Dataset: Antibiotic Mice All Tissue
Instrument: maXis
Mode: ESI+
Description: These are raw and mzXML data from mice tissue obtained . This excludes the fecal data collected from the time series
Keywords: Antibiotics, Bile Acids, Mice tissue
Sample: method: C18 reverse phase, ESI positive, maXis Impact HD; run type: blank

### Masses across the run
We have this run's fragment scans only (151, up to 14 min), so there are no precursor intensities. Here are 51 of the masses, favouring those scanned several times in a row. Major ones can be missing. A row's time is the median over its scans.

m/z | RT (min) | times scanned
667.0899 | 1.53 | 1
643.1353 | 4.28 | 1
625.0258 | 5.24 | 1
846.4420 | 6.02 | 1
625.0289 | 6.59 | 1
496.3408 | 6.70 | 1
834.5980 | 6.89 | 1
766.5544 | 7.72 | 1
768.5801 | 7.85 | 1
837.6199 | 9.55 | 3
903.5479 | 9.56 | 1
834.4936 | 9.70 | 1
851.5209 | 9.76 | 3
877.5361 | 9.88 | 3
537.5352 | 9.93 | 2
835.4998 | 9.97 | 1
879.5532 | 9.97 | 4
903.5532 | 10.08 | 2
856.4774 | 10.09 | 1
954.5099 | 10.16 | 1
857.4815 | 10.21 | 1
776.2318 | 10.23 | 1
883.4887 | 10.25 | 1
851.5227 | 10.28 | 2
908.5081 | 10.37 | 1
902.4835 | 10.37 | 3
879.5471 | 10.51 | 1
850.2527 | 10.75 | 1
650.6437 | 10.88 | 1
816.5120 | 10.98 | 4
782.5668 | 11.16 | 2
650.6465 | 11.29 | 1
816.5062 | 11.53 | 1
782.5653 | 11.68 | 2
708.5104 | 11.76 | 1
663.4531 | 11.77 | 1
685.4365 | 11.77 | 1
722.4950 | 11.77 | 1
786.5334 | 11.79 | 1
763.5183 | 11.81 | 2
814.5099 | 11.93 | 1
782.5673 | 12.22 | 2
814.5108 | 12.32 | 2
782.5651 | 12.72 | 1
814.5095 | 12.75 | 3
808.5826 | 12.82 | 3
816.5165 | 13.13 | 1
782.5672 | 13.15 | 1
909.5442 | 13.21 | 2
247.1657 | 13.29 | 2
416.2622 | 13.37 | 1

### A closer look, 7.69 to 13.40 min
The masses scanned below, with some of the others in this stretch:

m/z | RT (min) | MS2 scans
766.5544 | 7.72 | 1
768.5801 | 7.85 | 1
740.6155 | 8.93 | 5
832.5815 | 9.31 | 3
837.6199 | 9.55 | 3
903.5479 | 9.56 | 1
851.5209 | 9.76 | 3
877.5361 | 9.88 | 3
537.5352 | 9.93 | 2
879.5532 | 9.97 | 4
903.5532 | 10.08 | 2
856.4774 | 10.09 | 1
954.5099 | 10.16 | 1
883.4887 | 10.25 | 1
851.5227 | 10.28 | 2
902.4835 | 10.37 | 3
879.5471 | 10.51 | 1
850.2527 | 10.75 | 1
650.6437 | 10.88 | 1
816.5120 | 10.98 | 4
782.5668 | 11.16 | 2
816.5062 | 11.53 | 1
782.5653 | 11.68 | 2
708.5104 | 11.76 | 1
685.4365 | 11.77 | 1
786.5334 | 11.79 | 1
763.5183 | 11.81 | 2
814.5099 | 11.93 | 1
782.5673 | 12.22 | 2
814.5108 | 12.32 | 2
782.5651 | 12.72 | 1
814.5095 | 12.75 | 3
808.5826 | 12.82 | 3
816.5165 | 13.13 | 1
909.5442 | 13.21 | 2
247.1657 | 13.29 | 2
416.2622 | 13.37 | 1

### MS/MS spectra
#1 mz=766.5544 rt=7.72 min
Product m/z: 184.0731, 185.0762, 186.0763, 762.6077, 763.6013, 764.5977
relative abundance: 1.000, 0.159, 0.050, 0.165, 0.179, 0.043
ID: Likely formula C40H80NO10P ([M+H]+, ion C40H81NO10P+). Likely class: Glycerophospholipids.

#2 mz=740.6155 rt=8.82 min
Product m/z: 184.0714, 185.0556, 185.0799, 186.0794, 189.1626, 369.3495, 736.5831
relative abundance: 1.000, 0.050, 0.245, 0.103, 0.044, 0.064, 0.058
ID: Tentative formulas, best first: C40H87NO8P+, score 0.08. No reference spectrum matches.

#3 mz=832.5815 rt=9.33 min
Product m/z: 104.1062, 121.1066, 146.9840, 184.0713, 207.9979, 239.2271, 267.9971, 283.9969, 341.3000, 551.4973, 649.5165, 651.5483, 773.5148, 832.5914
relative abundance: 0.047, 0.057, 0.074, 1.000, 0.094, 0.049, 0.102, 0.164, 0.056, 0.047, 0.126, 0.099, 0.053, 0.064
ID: Likely formula C48H82NO8P ([M+H]+, ion C48H83NO8P+). Likely class: Glycerophospholipids. This scan alone may not settle the call.
Peak formulas, by exact mass:
m/z 832.5914 C48H83NO8P+ (precursor)
m/z 773.5148 C45H74O8P+ (loss of C3H9N)
m/z 283.9969 C10H7NO7P+
m/z 146.9840 C4H4O4P+
m/z 104.1062 C5H14NO+

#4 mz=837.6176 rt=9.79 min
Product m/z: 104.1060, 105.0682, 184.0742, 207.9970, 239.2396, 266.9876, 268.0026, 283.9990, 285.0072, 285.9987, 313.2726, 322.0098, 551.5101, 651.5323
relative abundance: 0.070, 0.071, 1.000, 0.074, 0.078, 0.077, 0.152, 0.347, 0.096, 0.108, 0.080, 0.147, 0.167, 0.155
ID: No formula scored well. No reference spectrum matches.

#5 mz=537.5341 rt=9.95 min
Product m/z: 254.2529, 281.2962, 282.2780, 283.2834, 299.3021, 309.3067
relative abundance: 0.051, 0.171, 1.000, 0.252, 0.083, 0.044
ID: [M+H]+ of C34H68N2O2; a weak lead is N-[2-(hexadecanoylamino)ethyl]hexadecanamide, CCCCCCCCCCCCCCCC(=O)NCCNC(=O)CCCCCCCCCCCCCCC or something close to it. Likely class: Fatty Acyls.
Peak formulas, by exact mass:
m/z 282.2780 C18H36NO+
m/z 281.2962 C18H37N2+

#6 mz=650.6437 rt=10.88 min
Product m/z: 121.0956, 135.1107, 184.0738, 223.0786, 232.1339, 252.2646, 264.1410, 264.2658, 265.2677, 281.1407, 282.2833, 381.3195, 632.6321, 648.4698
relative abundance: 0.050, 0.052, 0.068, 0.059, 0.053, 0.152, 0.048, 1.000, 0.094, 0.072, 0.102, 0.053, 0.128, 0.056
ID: The ion is C42H84NO3+. This scan alone may not settle the call. Some main peaks are unassigned, so the spectrum may be mixed.

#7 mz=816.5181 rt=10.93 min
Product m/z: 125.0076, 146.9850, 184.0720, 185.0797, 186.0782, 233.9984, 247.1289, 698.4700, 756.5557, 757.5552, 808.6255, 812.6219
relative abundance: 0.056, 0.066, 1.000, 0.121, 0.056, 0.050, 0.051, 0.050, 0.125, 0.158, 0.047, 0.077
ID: Likely the lipid PC 38:9;O (C46H74NO9P, [M+H]+).
Peak formulas, by exact mass:
m/z 185.0797 C9H13O4+
m/z 146.9850 C4H4O4P+

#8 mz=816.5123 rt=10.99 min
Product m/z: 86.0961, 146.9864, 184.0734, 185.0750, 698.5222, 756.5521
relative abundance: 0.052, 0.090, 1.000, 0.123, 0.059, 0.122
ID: Tentatively the lipid PC 38:9;O (C46H74NO9P, [M+H]+). This scan alone may not settle the call.
Peak formulas, by exact mass:
m/z 86.0961 C5H12N+

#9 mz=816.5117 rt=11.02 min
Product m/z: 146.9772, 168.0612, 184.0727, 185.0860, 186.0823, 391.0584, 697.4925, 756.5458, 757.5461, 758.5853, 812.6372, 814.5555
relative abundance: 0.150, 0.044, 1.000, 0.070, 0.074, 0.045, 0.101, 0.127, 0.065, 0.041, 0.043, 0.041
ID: Tentatively the lipid PC 38:9;O (C46H74NO9P, [M+H]+). This scan alone may not settle the call.
Peak formulas, by exact mass:
m/z 697.4925 C43H70O5P+

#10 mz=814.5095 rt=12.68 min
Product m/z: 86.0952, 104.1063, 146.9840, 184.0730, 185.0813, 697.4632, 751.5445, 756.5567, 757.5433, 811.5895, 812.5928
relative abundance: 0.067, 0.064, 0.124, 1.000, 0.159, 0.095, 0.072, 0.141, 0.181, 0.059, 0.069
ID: No formula scored well. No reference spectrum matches.

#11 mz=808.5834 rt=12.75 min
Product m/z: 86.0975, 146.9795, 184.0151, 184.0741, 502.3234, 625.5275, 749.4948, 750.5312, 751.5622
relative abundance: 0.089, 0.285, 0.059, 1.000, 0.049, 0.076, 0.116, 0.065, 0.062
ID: Likely formula C46H82NO8P ([M+H]+, ion C46H83NO8P+). Likely class: Glycerophospholipids.
Peak formulas, by exact mass:
m/z 751.5622 C44H80O7P+ (loss of C2H3NO)
m/z 625.5275 C38H74O4P+
m/z 184.0151 C7H7NO3P+
m/z 86.0975 C5H12N+

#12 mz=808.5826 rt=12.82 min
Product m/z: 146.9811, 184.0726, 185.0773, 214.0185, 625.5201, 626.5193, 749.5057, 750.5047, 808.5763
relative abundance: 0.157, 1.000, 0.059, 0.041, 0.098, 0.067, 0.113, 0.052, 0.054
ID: Tentative composition C46H83NO8P+. Likely class: Glycerophospholipids. This scan alone may not settle the call.
Peak formulas, by exact mass:
m/z 808.5763 C46H83NO8P+ (precursor)
m/z 750.5047 C42H73NO8P+ (loss of C4H10)
m/z 749.5057 C43H74O8P+ (loss of C3H9N)

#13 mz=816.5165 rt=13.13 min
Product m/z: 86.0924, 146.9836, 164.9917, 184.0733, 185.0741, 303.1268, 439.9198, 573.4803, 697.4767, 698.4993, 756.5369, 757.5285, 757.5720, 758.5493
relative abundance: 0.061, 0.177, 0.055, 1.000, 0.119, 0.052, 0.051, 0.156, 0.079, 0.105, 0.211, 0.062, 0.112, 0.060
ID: Likely the lipid PC 38:9;O (C46H74NO9P, [M+H]+).
Peak formulas, by exact mass:
m/z 697.4767 C39H70O8P+
m/z 146.9836 C4H4O4P+

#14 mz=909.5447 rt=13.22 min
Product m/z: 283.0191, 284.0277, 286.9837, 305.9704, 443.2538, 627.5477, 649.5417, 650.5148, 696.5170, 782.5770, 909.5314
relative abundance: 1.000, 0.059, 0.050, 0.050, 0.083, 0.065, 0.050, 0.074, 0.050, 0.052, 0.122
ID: Likely formula C47H83O13P ([M+Na]+, ion C47H83NaO13P+). Likely class: Glycerophospholipids.

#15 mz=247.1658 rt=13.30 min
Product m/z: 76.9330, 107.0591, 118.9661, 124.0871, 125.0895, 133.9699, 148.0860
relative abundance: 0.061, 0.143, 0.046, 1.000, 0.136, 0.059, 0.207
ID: Tentative composition C12H19N6+.
Peak formulas, by exact mass:
m/z 148.0860 C8H10N3+ (loss of C4H9N3)
m/z 124.0871 C6H10N3+
m/z 107.0591 C6H7N2+

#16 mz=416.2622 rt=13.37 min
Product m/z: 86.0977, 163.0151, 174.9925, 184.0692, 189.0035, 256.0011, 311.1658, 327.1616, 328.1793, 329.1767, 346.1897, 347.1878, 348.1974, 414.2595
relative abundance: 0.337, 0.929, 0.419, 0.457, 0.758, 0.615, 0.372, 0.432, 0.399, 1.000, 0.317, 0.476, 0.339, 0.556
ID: Losses from the precursor: C5H8 to 348.1974. No formula scored well. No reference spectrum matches.

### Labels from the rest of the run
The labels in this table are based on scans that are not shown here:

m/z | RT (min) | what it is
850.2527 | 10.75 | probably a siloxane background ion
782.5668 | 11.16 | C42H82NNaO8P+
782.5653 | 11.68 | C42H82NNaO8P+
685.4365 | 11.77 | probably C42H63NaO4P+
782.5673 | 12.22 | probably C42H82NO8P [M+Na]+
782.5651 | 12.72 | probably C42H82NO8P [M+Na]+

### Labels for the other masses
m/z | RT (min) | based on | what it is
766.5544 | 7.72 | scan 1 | probably C40H80NO10P [M+H]+
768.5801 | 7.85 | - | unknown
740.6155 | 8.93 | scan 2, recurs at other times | unknown (perhaps background, or a peak's tail)
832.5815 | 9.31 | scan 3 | probably C48H82NO8P [M+H]+
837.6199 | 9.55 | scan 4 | unknown
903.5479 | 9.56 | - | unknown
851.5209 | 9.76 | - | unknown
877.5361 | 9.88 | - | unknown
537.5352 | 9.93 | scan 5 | tentatively N-[2-(hexadecanoylamino)ethyl]hexadecanamide or an isomer, C34H68N2O2 [M+H]+, usually a lab contaminant
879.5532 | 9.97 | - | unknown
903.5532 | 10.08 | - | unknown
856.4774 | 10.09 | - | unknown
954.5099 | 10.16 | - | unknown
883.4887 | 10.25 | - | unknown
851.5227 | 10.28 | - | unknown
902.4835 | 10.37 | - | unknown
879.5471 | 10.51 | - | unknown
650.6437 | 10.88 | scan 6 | probably C42H84NO3+ (the spectrum may be mixed)
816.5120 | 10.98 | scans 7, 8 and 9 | likely PC 38:9;O, C46H74NO9P [M+H]+
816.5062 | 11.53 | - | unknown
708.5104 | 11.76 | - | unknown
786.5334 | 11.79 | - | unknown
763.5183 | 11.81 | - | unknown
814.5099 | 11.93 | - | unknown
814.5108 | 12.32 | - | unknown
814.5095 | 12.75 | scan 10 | unknown
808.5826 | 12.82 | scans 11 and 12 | probably C46H82NO8P [M+H]+
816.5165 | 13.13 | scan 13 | likely PC 38:9;O, C46H74NO9P [M+H]+
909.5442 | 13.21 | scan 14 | probably C47H83O13P [M+Na]+
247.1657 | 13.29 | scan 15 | tentatively C12H19N6+
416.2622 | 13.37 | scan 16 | unknown